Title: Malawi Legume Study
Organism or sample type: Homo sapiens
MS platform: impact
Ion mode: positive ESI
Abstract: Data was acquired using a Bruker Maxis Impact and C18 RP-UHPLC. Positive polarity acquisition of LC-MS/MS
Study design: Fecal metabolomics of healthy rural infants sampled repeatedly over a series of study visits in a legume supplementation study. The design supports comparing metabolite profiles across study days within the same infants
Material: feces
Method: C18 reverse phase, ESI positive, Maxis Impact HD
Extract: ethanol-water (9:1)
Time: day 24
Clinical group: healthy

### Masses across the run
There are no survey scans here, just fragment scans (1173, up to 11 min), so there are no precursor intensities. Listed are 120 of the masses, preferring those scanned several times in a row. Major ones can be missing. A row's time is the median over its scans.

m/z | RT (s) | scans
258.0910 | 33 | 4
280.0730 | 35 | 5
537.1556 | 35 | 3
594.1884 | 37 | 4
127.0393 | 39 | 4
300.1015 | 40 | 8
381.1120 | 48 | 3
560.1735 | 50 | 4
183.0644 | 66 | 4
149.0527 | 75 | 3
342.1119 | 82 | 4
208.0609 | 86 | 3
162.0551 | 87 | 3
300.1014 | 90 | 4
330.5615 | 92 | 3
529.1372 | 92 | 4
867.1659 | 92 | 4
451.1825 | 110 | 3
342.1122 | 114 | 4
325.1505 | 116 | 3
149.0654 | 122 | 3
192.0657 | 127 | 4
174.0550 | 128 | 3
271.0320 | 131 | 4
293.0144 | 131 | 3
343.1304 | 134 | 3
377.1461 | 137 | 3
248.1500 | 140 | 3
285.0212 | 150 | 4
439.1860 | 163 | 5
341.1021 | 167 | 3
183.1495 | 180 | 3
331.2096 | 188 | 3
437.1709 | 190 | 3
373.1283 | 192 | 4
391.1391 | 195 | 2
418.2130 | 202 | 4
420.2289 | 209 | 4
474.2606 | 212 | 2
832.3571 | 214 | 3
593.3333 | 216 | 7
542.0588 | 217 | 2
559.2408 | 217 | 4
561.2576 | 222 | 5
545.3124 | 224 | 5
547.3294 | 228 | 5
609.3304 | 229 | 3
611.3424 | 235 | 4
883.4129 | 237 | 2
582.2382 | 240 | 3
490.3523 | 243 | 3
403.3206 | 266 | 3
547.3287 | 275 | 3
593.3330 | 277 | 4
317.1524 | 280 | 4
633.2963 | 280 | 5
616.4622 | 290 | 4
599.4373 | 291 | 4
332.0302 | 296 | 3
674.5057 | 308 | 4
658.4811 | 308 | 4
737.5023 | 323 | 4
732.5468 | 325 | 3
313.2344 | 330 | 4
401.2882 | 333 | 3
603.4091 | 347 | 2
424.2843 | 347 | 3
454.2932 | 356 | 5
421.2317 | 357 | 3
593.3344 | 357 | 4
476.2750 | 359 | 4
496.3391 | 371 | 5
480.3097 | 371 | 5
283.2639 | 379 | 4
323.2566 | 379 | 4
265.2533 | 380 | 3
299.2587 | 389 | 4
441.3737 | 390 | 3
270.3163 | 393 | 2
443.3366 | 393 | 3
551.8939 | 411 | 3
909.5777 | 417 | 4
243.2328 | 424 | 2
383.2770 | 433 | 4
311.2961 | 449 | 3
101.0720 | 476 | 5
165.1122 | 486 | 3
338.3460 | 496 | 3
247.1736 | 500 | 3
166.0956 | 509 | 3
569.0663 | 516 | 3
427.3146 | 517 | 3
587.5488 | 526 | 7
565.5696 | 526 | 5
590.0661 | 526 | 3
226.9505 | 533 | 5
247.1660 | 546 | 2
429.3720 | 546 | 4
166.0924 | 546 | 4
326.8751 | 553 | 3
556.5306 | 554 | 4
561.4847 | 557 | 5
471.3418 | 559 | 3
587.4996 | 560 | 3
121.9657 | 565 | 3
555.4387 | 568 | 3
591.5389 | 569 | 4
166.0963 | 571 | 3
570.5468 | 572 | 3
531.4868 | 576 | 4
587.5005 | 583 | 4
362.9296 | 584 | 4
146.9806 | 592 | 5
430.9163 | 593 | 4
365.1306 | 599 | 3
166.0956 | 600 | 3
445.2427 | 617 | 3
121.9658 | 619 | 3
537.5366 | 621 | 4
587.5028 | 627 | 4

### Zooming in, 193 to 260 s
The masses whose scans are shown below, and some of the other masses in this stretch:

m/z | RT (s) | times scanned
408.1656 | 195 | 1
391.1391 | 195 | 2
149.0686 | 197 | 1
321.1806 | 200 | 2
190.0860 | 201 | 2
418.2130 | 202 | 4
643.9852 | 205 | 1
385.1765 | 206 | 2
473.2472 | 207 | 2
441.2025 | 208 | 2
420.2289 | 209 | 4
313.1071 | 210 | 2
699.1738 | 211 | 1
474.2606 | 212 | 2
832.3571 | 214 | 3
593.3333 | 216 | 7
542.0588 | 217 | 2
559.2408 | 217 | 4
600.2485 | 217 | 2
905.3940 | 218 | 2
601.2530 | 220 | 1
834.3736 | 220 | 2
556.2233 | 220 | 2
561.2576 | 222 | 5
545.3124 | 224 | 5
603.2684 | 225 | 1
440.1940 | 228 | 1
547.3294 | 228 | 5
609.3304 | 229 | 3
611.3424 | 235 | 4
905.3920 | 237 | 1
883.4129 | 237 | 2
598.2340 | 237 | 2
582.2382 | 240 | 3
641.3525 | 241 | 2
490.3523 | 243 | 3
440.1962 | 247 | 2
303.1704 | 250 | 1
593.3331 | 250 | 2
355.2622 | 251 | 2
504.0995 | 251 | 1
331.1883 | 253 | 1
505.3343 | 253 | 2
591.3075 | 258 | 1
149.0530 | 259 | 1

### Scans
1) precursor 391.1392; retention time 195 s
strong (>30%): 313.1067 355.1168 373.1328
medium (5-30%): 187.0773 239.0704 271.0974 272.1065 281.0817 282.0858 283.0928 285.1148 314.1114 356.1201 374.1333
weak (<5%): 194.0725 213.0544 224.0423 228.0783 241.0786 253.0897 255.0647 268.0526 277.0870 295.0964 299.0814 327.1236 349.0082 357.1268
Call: Likely formula C20H22O8 ([M+H]+, ion C20H23O8+).
Peak assignments:
239.0704: C15H11O3+
255.0647: C15H11O4+
271.0974: C16H15O4+
281.0817: C17H13O4+
295.0964: C18H15O4+
313.1067: C18H17O5+ loss of C2H6O3
327.1236: C19H19O5+ loss of CH2O2 + H2O
355.1168: C20H19O6+ loss of 2 H2O
Chance of each structure for C20H22O8 [M+H]+:
COc1cc(CCC(=O)O)cc(-c2cc(CCC(=O)O)cc(OC)c2O)c1O 30%
COc1ccc(-c2c(CCC(=O)O)cc(OC)c(OC)c2OC)c(C(=O)O)c1 4%
other 66%

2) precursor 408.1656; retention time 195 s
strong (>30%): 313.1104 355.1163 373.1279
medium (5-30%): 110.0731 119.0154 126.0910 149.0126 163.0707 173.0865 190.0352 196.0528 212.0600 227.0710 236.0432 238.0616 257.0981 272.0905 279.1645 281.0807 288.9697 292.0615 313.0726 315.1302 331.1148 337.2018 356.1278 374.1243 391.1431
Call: Appears at about the same time as scan 1, and the two masses fit one molecule, C20H22O8, as [M+H]+ there and [M+NH4]+ here. That would make the ion C20H26NO8+.
Peak assignments:
190.0352: C6H8NO6+
227.0710: C14H11O3+
257.0981: C19H13O+
272.0905: C15H14NO4+
281.0807: C17H13O4+
292.0615: C17H10NO4+
313.0726: C17H13O6+
355.1163: C20H19O6+ loss of 2 H2O + NH3
373.1279: C20H21O7+ loss of H2O + NH3
374.1243: C19H20NO7+
Chance of each structure for C20H22O8 [M+NH4]+:
COc1cc(CCC(=O)O)cc(-c2cc(CCC(=O)O)cc(OC)c2O)c1O 44%
COc1ccc(-c2c(C(=O)O)cc(OC)c(OC)c2OC)c(CCC(=O)O)c1 7%
COc1cc(CCC(=O)O)ccc1Oc1cc(CCC(=O)O)cc(OC)c1O (in silico) 3%
other 46%

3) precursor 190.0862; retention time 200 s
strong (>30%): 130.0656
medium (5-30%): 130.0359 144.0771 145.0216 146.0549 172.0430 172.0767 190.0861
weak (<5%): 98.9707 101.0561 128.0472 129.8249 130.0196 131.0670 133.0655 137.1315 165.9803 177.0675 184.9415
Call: Likely formula C11H11NO2 ([M+H]+, ion C11H12NO2+).
Peak assignments:
130.0656: C9H8N+ loss of C2H4O2
133.0655: C9H9O+ loss of C2H3NO
172.0767: C11H10NO+ loss of H2O
190.0861: C11H12NO2+ (precursor)
Chance of each structure for C11H11NO2 [M+H]+:
Indole-3-propionic acid, O=C(O)CCc1c[nH]c2ccccc12 39%
other 61%

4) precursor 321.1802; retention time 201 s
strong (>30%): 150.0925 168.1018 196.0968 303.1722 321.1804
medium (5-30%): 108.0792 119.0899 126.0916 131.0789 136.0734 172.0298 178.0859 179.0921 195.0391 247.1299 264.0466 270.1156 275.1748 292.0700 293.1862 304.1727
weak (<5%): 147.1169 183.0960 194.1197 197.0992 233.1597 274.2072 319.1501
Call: Likely formula C17H24N2O4 ([M+H]+, ion C17H25N2O4+).
Peak assignments:
126.0916: C7H12NO+
147.1169: C11H15+
150.0925: C9H12NO+
168.1018: C9H14NO2+
178.0859: C10H12NO2+
195.0391: C8H7N2O4+
196.0968: C10H14NO3+
275.1748: C16H23N2O2+ loss of CH2O2
293.1862: C16H25N2O3+ loss of CO
303.1722: C17H23N2O3+ loss of H2O
321.1804: C17H25N2O4+ (precursor)

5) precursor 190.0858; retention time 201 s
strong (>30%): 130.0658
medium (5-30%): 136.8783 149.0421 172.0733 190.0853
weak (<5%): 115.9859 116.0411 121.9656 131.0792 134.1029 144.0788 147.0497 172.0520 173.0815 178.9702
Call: Likely formula C11H11NO2 ([M+H]+, ion C11H12NO2+). This scan alone may not settle the call.
Peak assignments:
130.0658: C9H8N+ loss of C2H4O2
190.0853: C11H12NO2+ (precursor)
Chance of each structure for C11H11NO2 [M+H]+:
Indole-3-propionic acid, O=C(O)CCc1c[nH]c2ccccc12 29%
2-(1,2-dihydroquinolin-2-yl)acetic acid, O=C(O)CC1C=Cc2ccccc2N1 3%
other 68%

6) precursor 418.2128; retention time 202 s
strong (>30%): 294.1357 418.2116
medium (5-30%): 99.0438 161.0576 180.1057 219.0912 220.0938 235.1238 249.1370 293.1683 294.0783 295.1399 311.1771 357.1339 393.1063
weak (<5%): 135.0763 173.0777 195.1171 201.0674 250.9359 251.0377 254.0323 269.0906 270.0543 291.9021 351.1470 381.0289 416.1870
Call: Tentative composition C25H28N3O3+. This scan alone may not settle the call.
Peak assignments:
99.0438: C5H7O2+
195.1171: C15H15+
201.0674: C11H9N2O2+
219.0912: C15H11N2+
235.1238: C16H15N2+
249.1370: C17H17N2+
351.1470: C24H19N2O+
418.2116: C25H28N3O3+ (precursor)
Chance of each structure:
Milveterol, O=CNc1cc(C(O)CNCCc2ccc(NCC(O)c3ccccc3)cc2)ccc1O as [M+H-H2O]+ 9%
CCc1cc(C(=O)OOCc2ccccc2)c(C)nc1-c1ccc2c(ccn2C)c1 as [M+NH4]+ 3%
other 88%

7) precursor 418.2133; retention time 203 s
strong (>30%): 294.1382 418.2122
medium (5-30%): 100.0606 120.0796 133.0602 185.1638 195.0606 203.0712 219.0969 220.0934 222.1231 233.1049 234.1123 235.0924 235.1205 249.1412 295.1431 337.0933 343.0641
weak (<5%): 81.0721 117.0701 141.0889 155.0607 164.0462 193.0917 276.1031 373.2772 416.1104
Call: Tentative composition C25H28N3O3+. This scan alone may not settle the call.
Peak assignments:
117.0701: C9H9+
120.0796: C8H10N+
133.0602: C4H9N2O3+
155.0607: C10H7N2+
164.0462: C7H6N3O2+
203.0712: C12H11O3+
222.1231: C11H16N3O2+
234.1123: C13H16NO3+
276.1031: C18H14NO2+
418.2122: C25H28N3O3+ (precursor)
Chance of each structure:
Milveterol, O=CNc1cc(C(O)CNCCc2ccc(NCC(O)c3ccccc3)cc2)ccc1O as [M+H-H2O]+ 9%
CCc1cc(C(=O)OOCc2ccccc2)c(C)nc1-c1ccc2c(ccn2C)c1 as [M+NH4]+ 3%
other 88%

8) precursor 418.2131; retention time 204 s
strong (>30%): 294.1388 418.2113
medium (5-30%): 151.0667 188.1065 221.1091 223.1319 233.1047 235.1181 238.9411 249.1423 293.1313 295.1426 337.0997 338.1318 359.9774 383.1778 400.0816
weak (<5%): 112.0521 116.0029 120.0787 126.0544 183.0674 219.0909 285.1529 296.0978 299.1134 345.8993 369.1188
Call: Tentative composition C25H28N3O3+.
Peak assignments:
126.0544: C6H8NO2+
188.1065: C12H14NO+
219.0909: C15H11N2+
221.1091: C15H13N2+
223.1319: C13H19O3+
293.1313: C23H17+
383.1778: C25H23N2O2+ loss of H2O + NH3
418.2113: C25H28N3O3+ (precursor)
Chance of each structure:
Milveterol, O=CNc1cc(C(O)CNCCc2ccc(NCC(O)c3ccccc3)cc2)ccc1O as [M+H-H2O]+ 7%
CCc1cc(C(=O)OOCc2ccccc2)c(C)nc1-c1ccc2c(ccn2C)c1 as [M+NH4]+ 4%
other 89%

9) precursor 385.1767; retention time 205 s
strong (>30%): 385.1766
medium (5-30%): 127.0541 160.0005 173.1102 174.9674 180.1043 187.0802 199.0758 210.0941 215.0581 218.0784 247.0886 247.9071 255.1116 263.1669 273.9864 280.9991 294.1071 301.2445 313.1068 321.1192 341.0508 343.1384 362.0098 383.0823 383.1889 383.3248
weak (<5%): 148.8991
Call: Tentative composition C21H25N2O5+. This scan alone may not settle the call.

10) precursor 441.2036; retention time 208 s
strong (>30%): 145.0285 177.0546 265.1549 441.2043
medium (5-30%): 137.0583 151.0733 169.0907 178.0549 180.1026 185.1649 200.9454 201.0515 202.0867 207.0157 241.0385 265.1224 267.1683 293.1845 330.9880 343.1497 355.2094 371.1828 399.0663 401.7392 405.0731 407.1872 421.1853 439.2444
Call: [M+H]+ of C24H28N2O6; probably Diferuloyl putrescine, COc1cc(C=CC(=O)NCCCCNC(=O)C=Cc2ccc(O)c(OC)c2)ccc1O or a near isomer.
Peak assignments:
145.0285: C9H5O2+
177.0546: C10H9O3+
180.1026: C10H14NO2+
185.1649: C10H21N2O+
201.0515: C7H9N2O5+
202.0867: C12H12NO2+
265.1224: C18H17O2+
265.1549: C14H21N2O3+
293.1845: C16H25N2O3+
371.1828: C22H27O5+ loss of C2H2N2O
441.2043: C24H29N2O6+ (precursor)
Chance of each structure for C24H28N2O6 [M+H]+:
Diferuloyl putrescine, COc1cc(C=CC(=O)NCCCCNC(=O)C=Cc2ccc(O)c(OC)c2)ccc1O 43%
COc1ccc(C=CC(=O)NCCCCNC(=O)C=Cc2ccc(OC)c(O)c2)cc1O 9%
COc1cc(C=CC(=O)N(CCCCN)C(=O)C=Cc2ccc(O)c(OC)c2)ccc1O 4%
other 44%

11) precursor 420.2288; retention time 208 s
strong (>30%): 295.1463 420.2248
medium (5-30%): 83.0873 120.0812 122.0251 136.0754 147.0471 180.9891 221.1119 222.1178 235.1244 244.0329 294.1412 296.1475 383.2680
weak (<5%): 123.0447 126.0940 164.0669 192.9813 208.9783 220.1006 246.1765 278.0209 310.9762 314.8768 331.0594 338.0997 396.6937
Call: Likely formula C25H29N3O3 ([M+H]+, ion C25H30N3O3+).
Peak assignments:
120.0812: C8H10N+
123.0447: C7H7O2+
136.0754: C8H10NO+
235.1244: C16H15N2+
420.2248: C25H30N3O3+ (precursor)

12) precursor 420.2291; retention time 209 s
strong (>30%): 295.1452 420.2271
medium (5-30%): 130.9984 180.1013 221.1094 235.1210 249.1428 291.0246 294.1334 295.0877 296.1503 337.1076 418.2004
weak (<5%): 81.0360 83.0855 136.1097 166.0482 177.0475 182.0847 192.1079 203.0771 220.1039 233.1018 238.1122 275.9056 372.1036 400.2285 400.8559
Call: Likely formula C25H29N3O3 ([M+H]+, ion C25H30N3O3+).
Peak assignments:
83.0855: C6H11+
180.1013: C10H14NO2+
295.1452: C18H19N2O2+
420.2271: C25H30N3O3+ (precursor)
Chance of each structure for C25H29N3O3 [M+H]+:
CC(C)N(CCCCOCC(=O)O)c1cnc(-c2ccccc2)c(-c2ccccc2)n1 7%
COc1ccc(-c2ccc(C3C(C#N)N(C(=O)NC4CCCCC4)C3CO)cc2)cc1 3%
other 90%

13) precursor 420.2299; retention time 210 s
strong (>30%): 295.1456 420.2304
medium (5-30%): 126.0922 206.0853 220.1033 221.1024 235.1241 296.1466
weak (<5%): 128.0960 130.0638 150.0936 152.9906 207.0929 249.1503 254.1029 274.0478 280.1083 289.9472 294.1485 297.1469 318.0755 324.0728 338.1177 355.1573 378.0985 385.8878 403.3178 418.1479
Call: Tentative composition C25H30N3O3+.
Peak assignments:
126.0922: C7H12NO+
235.1241: C16H15N2+
295.1456: C18H19N2O2+
420.2304: C25H30N3O3+ (precursor)

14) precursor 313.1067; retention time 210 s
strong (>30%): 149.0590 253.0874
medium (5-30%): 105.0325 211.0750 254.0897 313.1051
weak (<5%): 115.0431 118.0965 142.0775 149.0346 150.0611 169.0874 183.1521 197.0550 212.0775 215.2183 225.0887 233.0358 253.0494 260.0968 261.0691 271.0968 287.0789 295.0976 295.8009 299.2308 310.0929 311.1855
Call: Likely formula C18H16O5 ([M+H]+, ion C18H17O5+).
Peak assignments:
105.0325: C7H5O+
149.0590: C9H9O2+
211.0750: C14H11O2+
253.0874: C16H13O3+ loss of C2H4O2
295.0976: C18H15O4+ loss of H2O
313.1051: C18H17O5+ (precursor)

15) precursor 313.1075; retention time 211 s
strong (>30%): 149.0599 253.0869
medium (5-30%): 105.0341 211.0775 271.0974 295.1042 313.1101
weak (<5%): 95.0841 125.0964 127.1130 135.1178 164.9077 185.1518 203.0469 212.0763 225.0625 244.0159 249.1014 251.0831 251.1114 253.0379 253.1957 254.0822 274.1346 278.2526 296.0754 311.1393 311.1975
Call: Likely formula C18H16O5 ([M+H]+, ion C18H17O5+).
Peak assignments:
105.0341: C7H5O+
149.0599: C9H9O2+
253.0869: C16H13O3+ loss of C2H4O2
271.0974: C16H15O4+ loss of C2H2O
313.1101: C18H17O5+ (precursor)

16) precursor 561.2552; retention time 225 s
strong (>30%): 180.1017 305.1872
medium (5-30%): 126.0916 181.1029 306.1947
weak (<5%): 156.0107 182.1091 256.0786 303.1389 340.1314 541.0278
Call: Ion C33H35F2N2O4+; neutral C33H34F2N2O4, RDBE 17; structure open.
Peak assignments:
126.0916: C7H12NO+

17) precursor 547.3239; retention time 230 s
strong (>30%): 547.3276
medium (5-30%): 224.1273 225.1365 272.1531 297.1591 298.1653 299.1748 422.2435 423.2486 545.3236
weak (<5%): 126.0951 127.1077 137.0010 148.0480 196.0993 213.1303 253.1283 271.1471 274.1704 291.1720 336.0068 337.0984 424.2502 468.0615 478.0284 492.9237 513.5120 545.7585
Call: Tentative composition C32H43N4O4+. This scan alone may not settle the call.
Peak assignments:
224.1273: C12H18NO3+
253.1283: C11H17N4O3+
271.1471: C21H19+
291.1720: C16H23N2O3+
297.1591: C18H21N2O2+
299.1748: C18H23N2O2+
422.2435: C25H32N3O3+
547.3276: C32H43N4O4+ (precursor)

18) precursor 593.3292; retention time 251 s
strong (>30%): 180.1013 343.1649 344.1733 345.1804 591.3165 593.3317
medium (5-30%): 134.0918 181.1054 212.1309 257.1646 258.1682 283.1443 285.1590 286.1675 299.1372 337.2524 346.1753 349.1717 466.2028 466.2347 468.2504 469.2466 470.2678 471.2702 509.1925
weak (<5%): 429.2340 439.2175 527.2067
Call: Tentative composition C33H45N4O6+. This scan alone may not settle the call.
Peak assignments:
134.0918: C4H12N3O2+
180.1013: C10H14NO2+
257.1646: C16H21N2O+
283.1443: C17H19N2O2+
285.1590: C17H21N2O2+
337.2524: C24H33O+
343.1649: C19H23N2O4+
345.1804: C19H25N2O4+
429.2340: C31H29N2+
593.3317: C33H45N4O6+ (precursor)

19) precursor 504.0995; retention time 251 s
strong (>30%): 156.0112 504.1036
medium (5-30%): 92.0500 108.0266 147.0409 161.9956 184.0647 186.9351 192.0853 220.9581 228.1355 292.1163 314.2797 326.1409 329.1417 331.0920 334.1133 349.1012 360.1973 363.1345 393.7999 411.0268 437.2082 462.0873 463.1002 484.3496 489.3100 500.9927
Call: Mass differences fit C2H2O to 462.0873. Fragments with one fitting formula: 92.0500 C6H6N+. Formula: undetermined. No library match.

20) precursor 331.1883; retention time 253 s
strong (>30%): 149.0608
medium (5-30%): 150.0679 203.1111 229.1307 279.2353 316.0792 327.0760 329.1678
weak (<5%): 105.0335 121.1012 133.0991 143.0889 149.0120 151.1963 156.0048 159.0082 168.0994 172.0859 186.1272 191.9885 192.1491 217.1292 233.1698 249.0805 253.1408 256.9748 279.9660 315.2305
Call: Tentative composition C20H27O4+. This scan alone may not settle the call.
Peak assignments:
149.0608: C9H9O2+

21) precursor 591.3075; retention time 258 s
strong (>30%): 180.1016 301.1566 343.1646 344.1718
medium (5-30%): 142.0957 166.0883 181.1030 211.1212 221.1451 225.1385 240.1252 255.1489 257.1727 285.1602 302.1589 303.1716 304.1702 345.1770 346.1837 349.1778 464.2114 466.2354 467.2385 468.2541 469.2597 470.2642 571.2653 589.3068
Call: Tentative composition C33H41N4O6+. The selected precursor is its M+2 isotope peak.

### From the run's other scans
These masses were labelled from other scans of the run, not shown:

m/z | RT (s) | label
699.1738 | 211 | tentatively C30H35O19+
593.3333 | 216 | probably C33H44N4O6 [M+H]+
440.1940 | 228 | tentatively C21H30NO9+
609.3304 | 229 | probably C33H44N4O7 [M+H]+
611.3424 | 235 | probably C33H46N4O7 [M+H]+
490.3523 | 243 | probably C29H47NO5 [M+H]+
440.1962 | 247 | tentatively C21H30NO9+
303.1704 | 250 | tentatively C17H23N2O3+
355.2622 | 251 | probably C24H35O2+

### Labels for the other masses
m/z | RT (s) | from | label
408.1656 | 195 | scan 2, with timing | probably [M+NH4]+ of the molecule that gives 391.1391 (C20H22O8)
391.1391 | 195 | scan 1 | probably C20H22O8 [M+H]+
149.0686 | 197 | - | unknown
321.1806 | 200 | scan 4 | probably C17H24N2O4 [M+H]+
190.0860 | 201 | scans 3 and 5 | probably C11H11NO2 [M+H]+
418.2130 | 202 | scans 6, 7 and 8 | tentatively C25H28N3O3+
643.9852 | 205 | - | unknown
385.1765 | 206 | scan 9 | tentatively C21H25N2O5+
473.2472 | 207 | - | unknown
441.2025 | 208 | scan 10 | likely Diferuloyl putrescine or an isomer, C24H28N2O6 [M+H]+
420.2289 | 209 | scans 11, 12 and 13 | probably C25H29N3O3 [M+H]+
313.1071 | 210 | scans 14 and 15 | probably C18H16O5 [M+H]+
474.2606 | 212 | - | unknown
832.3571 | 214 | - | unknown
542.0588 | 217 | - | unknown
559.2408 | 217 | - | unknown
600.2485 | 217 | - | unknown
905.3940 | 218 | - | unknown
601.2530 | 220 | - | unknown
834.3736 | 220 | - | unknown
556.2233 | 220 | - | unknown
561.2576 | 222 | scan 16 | C33H35F2N2O4+
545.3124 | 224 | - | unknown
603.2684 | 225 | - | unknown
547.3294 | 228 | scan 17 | tentatively C32H43N4O4+
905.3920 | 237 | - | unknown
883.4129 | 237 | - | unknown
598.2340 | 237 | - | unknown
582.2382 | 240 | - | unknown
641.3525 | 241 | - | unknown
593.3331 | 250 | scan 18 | tentatively C33H45N4O6+
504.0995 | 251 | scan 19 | unknown
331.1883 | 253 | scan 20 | tentatively C20H27O4+
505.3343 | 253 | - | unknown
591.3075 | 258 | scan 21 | perhaps an isotope peak of C33H41N4O6+
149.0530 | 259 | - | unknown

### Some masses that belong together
- At 195 s, 2 masses probably come from one molecule, C20H22O8: 391.1391 [M+H]+ and 408.1656 [M+NH4]+.